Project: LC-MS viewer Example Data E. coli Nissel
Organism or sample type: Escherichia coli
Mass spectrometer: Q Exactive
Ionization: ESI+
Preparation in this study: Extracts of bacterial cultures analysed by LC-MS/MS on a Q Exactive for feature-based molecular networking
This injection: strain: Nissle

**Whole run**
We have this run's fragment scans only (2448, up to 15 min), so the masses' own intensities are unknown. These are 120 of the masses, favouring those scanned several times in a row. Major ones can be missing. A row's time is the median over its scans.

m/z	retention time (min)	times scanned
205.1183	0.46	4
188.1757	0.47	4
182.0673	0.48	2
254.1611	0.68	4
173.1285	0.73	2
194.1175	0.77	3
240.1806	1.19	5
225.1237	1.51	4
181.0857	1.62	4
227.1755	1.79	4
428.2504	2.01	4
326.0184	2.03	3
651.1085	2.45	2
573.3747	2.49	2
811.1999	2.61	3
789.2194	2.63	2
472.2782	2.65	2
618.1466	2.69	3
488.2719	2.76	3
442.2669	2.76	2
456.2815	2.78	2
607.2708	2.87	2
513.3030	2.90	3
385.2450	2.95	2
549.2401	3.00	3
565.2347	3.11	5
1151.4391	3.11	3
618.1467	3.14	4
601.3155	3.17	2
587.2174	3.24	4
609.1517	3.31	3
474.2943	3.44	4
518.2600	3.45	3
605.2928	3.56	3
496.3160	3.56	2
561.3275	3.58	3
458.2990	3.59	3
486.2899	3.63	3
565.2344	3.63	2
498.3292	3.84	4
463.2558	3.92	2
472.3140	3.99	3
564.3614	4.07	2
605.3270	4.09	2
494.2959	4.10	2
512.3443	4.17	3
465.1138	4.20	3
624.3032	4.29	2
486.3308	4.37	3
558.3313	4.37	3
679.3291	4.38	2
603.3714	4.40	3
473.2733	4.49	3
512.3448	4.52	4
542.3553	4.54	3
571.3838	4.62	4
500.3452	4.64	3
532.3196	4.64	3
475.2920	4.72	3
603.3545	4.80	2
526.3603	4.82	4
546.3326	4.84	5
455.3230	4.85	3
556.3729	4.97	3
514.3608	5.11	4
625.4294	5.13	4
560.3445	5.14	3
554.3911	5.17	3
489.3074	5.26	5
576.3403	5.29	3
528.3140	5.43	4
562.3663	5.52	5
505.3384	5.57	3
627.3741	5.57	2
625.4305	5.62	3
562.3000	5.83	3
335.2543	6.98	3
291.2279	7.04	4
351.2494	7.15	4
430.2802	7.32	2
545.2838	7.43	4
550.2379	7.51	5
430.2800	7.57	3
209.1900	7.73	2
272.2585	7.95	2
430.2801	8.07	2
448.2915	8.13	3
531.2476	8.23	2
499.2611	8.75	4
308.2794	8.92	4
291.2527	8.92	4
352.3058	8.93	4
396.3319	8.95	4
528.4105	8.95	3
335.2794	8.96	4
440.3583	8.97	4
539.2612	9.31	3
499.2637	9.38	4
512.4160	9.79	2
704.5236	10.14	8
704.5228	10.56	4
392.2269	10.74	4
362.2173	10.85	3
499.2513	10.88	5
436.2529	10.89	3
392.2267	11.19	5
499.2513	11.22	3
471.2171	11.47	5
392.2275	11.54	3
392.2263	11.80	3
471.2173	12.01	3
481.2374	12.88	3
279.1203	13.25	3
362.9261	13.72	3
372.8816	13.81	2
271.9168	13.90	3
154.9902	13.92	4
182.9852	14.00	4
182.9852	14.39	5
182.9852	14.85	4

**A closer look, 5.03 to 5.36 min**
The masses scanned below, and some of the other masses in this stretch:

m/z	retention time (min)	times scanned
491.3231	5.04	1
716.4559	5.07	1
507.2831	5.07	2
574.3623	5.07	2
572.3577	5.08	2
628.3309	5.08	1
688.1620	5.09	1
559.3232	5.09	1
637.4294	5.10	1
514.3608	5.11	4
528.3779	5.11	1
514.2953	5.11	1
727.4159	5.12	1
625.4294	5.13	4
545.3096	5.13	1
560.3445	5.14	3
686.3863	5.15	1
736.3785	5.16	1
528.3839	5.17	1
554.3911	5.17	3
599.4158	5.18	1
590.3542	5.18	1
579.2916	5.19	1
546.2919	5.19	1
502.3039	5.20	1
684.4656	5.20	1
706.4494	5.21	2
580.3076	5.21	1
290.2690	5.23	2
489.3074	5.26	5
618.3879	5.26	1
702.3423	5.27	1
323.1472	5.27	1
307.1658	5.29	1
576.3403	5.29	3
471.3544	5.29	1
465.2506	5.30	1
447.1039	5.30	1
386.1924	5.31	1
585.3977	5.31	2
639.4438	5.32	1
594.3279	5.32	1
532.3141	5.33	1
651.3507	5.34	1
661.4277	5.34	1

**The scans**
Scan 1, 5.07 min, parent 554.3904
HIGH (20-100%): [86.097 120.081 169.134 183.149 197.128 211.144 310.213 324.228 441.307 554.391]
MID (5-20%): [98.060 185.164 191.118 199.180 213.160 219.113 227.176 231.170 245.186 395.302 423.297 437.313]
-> Ion C28H52N5O6+, likely [M+H]+ of C28H51N5O6; structure open.
Annotated peaks:
554.391: C28H52N5O6+ precursor
441.307: C22H41N4O5+
437.313: C23H41N4O4+
423.297: C22H39N4O4+
395.302: C21H39N4O3+
324.228: C17H30N3O3+
310.213: C16H28N3O3+
245.186: C12H25N2O3+
231.170: C11H23N2O3+
227.176: C12H23N2O2+
219.113: C12H15N2O2+
213.160: C11H21N2O2+
211.144: C11H19N2O2+
199.180: C11H23N2O+
197.128: C10H17N2O2+
191.118: C11H15N2O+
185.164: C10H21N2O+
183.149: C10H19N2O+
169.134: C9H17N2O+
120.081: C8H10N+
98.060: C5H8NO+
86.097: C5H12N+

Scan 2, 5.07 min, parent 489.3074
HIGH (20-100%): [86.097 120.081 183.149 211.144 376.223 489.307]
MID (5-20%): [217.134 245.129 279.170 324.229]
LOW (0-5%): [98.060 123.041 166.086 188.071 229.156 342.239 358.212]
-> Ion C26H41N4O5+, likely [M+H]+ of C26H40N4O5; structure open.
Annotated peaks:
489.307: C26H41N4O5+ precursor
376.223: C20H30N3O4+
358.212: C20H28N3O3+
324.229: C17H30N3O3+
279.170: C15H23N2O3+
245.129: C14H17N2O2+
217.134: C13H17N2O+
211.144: C11H19N2O2+
183.149: C10H19N2O+
120.081: C8H10N+
86.097: C5H12N+

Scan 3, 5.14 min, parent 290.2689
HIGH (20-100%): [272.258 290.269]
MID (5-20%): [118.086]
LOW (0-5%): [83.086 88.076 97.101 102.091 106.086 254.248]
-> Ion C16H36NO3+, likely [M+H]+ of C16H35NO3; structure open. Class: Organonitrogen compounds.
Annotated peaks:
290.269: C16H36NO3+ precursor
272.258: C16H34NO2+ (H2O lost)
254.248: C16H32NO+ (2 H2O lost)
118.086: C5H12NO2+
106.086: C4H12NO2+
88.076: C4H10NO+
83.086: C6H11+
Chance of each structure for C16H35NO3 [M+H]+:
1-[bis(2-hydroxyethyl)amino]dodecan-2-ol, CCCCCCCCCCC(O)CN(CCO)CCO: 0.14
not listed: 0.86

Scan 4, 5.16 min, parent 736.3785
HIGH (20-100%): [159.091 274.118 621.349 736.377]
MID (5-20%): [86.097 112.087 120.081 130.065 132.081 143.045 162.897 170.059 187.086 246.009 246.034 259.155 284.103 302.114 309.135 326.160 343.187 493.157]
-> Ion C36H50N9O8+, likely [M+H]+ of C36H49N9O8; structure open. Class: Polypeptides.
Annotated peaks:
736.377: C36H50N9O8+ precursor
493.157: C22H21N8O6+
309.135: C17H17N4O2+
284.103: C15H14N3O3+
274.118: C14H16N3O3+
259.155: C14H19N4O+
187.086: C9H9N5+•
170.059: C11H8NO+
159.091: C10H11N2+
143.045: C5H7N2O3+
132.081: C9H10N+
130.065: C9H8N+
120.081: C8H10N+
112.087: C5H10N3+
86.097: C5H12N+

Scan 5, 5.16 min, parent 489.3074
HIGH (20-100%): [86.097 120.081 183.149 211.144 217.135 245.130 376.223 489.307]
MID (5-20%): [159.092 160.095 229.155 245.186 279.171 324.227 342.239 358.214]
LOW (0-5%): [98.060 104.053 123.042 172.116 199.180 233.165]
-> Ion C26H41N4O5+, likely [M+H]+ of C26H40N4O5; structure open.
Annotated peaks:
489.307: C26H41N4O5+ precursor
376.223: C20H30N3O4+
342.239: C17H32N3O4+
324.227: C17H30N3O3+
279.171: C15H23N2O3+
245.186: C12H25N2O3+
233.165: C14H21N2O+
229.155: C11H21N2O3+
217.135: C13H17N2O+
211.144: C11H19N2O2+
183.149: C10H19N2O+
159.092: C10H11N2+
120.081: C8H10N+
86.097: C5H12N+

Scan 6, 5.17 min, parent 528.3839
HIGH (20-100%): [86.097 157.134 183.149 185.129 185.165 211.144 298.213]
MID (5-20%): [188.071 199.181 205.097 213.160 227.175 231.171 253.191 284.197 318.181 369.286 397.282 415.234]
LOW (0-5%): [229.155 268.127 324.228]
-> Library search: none. Formula: undetermined. Fragments with one fitting formula: 157.134 C8H17N2O+, 86.097 C5H12N+. Possible markers: 86.097 (leucine or isoleucine immonium).

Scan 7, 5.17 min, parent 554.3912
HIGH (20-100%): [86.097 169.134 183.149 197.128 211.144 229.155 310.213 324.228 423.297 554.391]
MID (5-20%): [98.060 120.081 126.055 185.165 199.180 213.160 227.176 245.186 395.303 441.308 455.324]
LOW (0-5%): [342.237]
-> Ion C28H52N5O6+, likely [M+H]+ of C28H51N5O6; structure open.
Annotated peaks:
554.391: C28H52N5O6+ precursor
455.324: C23H43N4O5+ (C5H9NO lost)
441.308: C22H41N4O5+
423.297: C22H39N4O4+
342.237: C17H32N3O4+
324.228: C17H30N3O3+
310.213: C16H28N3O3+
245.186: C12H25N2O3+
229.155: C11H21N2O3+
227.176: C12H23N2O2+
213.160: C11H21N2O2+
211.144: C11H19N2O2+
199.180: C11H23N2O+
197.128: C10H17N2O2+
185.165: C10H21N2O+
183.149: C10H19N2O+
169.134: C9H17N2O+
126.055: C6H8NO2+
120.081: C8H10N+
98.060: C5H8NO+
86.097: C5H12N+

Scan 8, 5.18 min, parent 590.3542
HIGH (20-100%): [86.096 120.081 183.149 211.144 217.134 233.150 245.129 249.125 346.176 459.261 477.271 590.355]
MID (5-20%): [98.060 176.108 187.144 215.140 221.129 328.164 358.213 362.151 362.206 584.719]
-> Ion C30H48N5O7+, likely [M+H]+ of C30H47N5O7; structure open. Class: Polypeptides.
Annotated peaks:
590.355: C30H48N5O7+ precursor
477.271: C24H37N4O6+
459.261: C24H35N4O5+
362.206: C19H28N3O4+
358.213: C20H28N3O3+
346.176: C18H24N3O4+
328.164: C18H22N3O3+
249.125: C13H17N2O3+
245.129: C14H17N2O2+
233.150: C10H21N2O4+
221.129: C12H17N2O2+
217.134: C13H17N2O+
215.140: C10H19N2O3+
211.144: C11H19N2O2+
187.144: C9H19N2O2+
183.149: C10H19N2O+
176.108: C11H14NO+
120.081: C8H10N+
98.060: C5H8NO+
86.096: C5H12N+

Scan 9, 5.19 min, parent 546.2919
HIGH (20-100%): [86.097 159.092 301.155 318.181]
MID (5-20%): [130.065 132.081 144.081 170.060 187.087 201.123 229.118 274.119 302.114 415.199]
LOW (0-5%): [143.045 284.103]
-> Ion C27H40N5O7+, likely [M+H]+ of C27H39N5O7; structure open. Class: Polypeptides.
Annotated peaks:
318.181: C17H24N3O3+
302.114: C15H16N3O4+
301.155: C17H21N2O3+
274.119: C14H16N3O3+
229.118: C10H17N2O4+
201.123: C9H17N2O3+
187.087: C11H11N2O+
170.060: C11H8NO+
159.092: C10H11N2+
144.081: C10H10N+
132.081: C9H10N+
130.065: C9H8N+
86.097: C5H12N+

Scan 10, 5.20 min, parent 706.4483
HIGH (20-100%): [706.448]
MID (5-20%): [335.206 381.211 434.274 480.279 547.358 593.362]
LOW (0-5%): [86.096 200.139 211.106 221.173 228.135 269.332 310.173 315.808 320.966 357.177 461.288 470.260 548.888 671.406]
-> Ion C33H61N7NaO8+, likely [M+Na]+ of C33H61N7O8; structure open. Another ion of the same compound would help confirm this.
Annotated peaks:
706.448: C33H61N7NaO8+ precursor
593.362: C27H50N6NaO7+
200.139: C9H18N3O2+
86.096: C5H12N+

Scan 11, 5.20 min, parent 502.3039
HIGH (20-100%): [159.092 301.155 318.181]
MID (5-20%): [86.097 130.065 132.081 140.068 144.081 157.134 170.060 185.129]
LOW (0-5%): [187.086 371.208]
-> Ion C26H40N5O5+, likely [M+H]+ of C26H39N5O5; structure open.
Annotated peaks:
318.181: C17H24N3O3+
301.155: C17H21N2O3+
187.086: C11H11N2O+
185.129: C9H17N2O2+
170.060: C11H8NO+
159.092: C10H11N2+
157.134: C8H17N2O+
144.081: C10H10N+
132.081: C9H10N+
130.065: C9H8N+
86.097: C5H12N+

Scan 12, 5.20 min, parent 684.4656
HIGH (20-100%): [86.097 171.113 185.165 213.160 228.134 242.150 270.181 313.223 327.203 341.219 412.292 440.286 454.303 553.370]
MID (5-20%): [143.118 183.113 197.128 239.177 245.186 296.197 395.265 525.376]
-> Elutes with scan 10, and together they fit one molecule, C33H61N7O8, as [M+Na]+ there and [M+H]+ here. The ion is then C33H62N7O8+.
Annotated peaks:
553.370: C27H49N6O6+
525.376: C26H49N6O5+
454.303: C22H40N5O5+
440.286: C21H38N5O5+
313.223: C15H29N4O3+
296.197: C15H26N3O3+
270.181: C13H24N3O3+
245.186: C12H25N2O3+
242.150: C11H20N3O3+
239.177: C13H23N2O2+
228.134: C10H18N3O3+
213.160: C11H21N2O2+
197.128: C10H17N2O2+
185.165: C10H21N2O+
183.113: C9H15N2O2+
171.113: C8H15N2O2+
143.118: C7H15N2O+
86.097: C5H12N+

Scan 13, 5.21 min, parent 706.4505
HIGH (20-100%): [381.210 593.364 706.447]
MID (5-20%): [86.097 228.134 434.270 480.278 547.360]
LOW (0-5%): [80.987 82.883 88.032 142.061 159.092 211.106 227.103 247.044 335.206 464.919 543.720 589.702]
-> Ion C33H61N7NaO8+, likely [M+Na]+ of C33H61N7O8; structure open. Another ion of the same compound would help confirm this.
Annotated peaks:
706.447: C33H61N7NaO8+ precursor
228.134: C10H18N3O3+
211.106: C8H16N2NaO3+
159.092: C10H11N2+
142.061: C5H8N3O2+
86.097: C5H12N+

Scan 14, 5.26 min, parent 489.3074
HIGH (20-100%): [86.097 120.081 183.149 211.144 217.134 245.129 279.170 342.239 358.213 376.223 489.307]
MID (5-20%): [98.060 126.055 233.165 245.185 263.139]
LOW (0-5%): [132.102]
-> Ion C26H41N4O5+, likely [M+H]+ of C26H40N4O5; structure open.
Annotated peaks:
489.307: C26H41N4O5+ precursor
376.223: C20H30N3O4+
358.213: C20H28N3O3+
342.239: C17H32N3O4+
279.170: C15H23N2O3+
263.139: C14H19N2O3+
245.129: C14H17N2O2+
233.165: C14H21N2O+
217.134: C13H17N2O+
211.144: C11H19N2O2+
183.149: C10H19N2O+
132.102: C6H14NO2+
126.055: C6H8NO2+
120.081: C8H10N+
98.060: C5H8NO+
86.097: C5H12N+

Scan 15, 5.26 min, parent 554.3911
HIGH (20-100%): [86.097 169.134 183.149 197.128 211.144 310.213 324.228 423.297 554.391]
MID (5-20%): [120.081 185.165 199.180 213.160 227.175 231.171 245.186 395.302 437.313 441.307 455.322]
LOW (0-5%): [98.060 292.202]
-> Ion C28H52N5O6+, likely [M+H]+ of C28H51N5O6; structure open. Class: Polypeptides.
Annotated peaks:
554.391: C28H52N5O6+ precursor
455.322: C23H43N4O5+ (C5H9NO lost)
441.307: C22H41N4O5+
437.313: C23H41N4O4+
423.297: C22H39N4O4+
395.302: C21H39N4O3+
324.228: C17H30N3O3+
310.213: C16H28N3O3+
292.202: C16H26N3O2+
245.186: C12H25N2O3+
231.171: C11H23N2O3+
227.175: C12H23N2O2+
213.160: C11H21N2O2+
211.144: C11H19N2O2+
199.180: C11H23N2O+
197.128: C10H17N2O2+
185.165: C10H21N2O+
183.149: C10H19N2O+
169.134: C9H17N2O+
120.081: C8H10N+
98.060: C5H8NO+
86.097: C5H12N+

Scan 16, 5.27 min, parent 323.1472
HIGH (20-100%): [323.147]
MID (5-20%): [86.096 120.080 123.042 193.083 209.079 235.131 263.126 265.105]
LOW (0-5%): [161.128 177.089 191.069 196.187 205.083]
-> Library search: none. Formula: undetermined. Mass differences fit C2H4O2 to 263.126, C6H10O4 to 177.089. Fragments with one fitting formula: 161.128 C7H17N2O2+, 120.080 C8H10N+, 86.096 C5H12N+. Possible markers: 120.080 (phenylalanine immonium), 86.096 (leucine or isoleucine immonium).

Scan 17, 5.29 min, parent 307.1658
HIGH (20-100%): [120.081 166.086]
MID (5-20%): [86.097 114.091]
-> Ion C16H23N2O4+, likely [M+H]+ of C16H22N2O4; structure open. Class: Carboxylic acids and derivatives.
Annotated peaks:
166.086: C9H12NO2+
120.081: C8H10N+
114.091: C6H12NO+
86.097: C5H12N+

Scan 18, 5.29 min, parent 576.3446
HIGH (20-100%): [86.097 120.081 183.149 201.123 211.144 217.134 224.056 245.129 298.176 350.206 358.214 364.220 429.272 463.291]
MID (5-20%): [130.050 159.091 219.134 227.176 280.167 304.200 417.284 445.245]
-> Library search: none. Formula: undetermined. Fragments with one fitting formula: 159.091 C10H11N2+, 130.050 C5H8NO3+, 120.081 C8H10N+, 86.097 C5H12N+. Possible markers: 120.081 (phenylalanine immonium), 86.097 (leucine or isoleucine immonium).

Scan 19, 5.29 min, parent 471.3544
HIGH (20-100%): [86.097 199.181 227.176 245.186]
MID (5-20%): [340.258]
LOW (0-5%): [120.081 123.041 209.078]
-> Ion C24H47N4O5+, likely [M+H]+ of C24H46N4O5; structure open.
Annotated peaks:
245.186: C12H25N2O3+
227.176: C12H23N2O2+
199.181: C11H23N2O+
120.081: C8H10N+
86.097: C5H12N+

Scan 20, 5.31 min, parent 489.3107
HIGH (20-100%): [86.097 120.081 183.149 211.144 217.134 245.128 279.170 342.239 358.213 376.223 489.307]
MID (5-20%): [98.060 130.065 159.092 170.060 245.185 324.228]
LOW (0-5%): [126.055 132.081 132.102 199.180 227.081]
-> Ion C26H41N4O5+, likely [M+H]+ of C26H40N4O5; structure open.
Annotated peaks:
489.307: C26H41N4O5+ precursor
376.223: C20H30N3O4+
358.213: C20H28N3O3+
342.239: C17H32N3O4+
324.228: C17H30N3O3+
279.170: C15H23N2O3+
245.185: C12H25N2O3+
245.128: C14H17N2O2+
217.134: C13H17N2O+
211.144: C11H19N2O2+
199.180: C11H23N2O+
183.149: C10H19N2O+
170.060: C11H8NO+
159.092: C10H11N2+
130.065: C9H8N+
126.055: C6H8NO2+
120.081: C8H10N+
98.060: C5H8NO+
86.097: C5H12N+

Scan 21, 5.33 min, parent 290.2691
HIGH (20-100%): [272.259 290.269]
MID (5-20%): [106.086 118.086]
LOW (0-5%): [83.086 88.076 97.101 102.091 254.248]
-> Ion C16H36NO3+, likely [M+H]+ of C16H35NO3; structure open.
Annotated peaks:
290.269: C16H36NO3+ precursor
272.259: C16H34NO2+ (H2O lost)
254.248: C16H32NO+ (2 H2O lost)
118.086: C5H12NO2+
106.086: C4H12NO2+
97.101: C7H13+
88.076: C4H10NO+
83.086: C6H11+

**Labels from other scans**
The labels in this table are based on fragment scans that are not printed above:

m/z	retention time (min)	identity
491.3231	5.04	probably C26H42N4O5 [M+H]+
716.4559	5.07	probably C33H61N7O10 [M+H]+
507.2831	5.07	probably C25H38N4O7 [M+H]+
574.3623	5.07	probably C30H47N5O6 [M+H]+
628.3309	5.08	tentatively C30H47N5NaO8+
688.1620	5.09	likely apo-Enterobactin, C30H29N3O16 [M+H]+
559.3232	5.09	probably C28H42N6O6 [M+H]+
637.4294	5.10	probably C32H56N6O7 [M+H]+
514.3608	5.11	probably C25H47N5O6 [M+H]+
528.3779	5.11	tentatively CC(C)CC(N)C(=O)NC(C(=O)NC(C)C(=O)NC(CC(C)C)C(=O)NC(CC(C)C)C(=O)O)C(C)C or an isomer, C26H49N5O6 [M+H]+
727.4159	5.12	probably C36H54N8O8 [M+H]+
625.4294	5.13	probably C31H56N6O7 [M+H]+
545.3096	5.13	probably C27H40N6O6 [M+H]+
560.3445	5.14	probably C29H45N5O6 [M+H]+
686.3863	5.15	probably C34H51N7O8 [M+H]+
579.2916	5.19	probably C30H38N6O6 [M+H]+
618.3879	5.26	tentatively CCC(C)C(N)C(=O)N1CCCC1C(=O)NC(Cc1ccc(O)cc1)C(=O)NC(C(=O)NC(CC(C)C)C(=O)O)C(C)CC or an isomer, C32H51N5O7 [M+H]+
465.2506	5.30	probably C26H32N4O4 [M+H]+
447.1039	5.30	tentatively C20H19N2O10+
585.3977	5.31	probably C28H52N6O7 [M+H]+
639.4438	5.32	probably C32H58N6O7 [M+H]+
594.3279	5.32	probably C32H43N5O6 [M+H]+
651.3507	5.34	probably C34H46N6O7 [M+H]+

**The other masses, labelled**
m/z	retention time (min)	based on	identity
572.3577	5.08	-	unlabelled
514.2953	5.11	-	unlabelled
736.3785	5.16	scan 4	probably C36H49N9O8 [M+H]+
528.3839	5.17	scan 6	unlabelled
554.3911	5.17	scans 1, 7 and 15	probably C28H51N5O6 [M+H]+
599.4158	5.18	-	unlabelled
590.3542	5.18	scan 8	probably C30H47N5O7 [M+H]+
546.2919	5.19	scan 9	probably C27H39N5O7 [M+H]+
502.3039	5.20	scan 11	probably C26H39N5O5 [M+H]+
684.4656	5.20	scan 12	probably C33H61N7O8 [M+H]+
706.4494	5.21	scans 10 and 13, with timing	probably [M+Na]+ of the molecule that gives 684.4656 (C33H61N7O8)
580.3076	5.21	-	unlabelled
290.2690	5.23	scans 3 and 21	probably C16H35NO3 [M+H]+
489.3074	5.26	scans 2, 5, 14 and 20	probably C26H40N4O5 [M+H]+
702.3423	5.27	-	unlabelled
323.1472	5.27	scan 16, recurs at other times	unlabelled (perhaps background, or a peak's tail)
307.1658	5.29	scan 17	probably C16H22N2O4 [M+H]+
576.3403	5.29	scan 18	unlabelled
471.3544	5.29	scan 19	probably C24H46N4O5 [M+H]+
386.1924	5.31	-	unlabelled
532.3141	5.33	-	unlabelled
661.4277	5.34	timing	probably [M+Na]+ of the molecule that gives 639.4438 (C32H58N6O7)

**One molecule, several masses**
- At 5.20 min, 2 masses probably come from one molecule, C33H61N7O8: 684.4656 [M+H]+ and 706.4494 [M+Na]+.
- At 5.32 min, 2 masses probably come from one molecule, C32H58N6O7: 639.4438 [M+H]+ and 661.4277 [M+Na]+.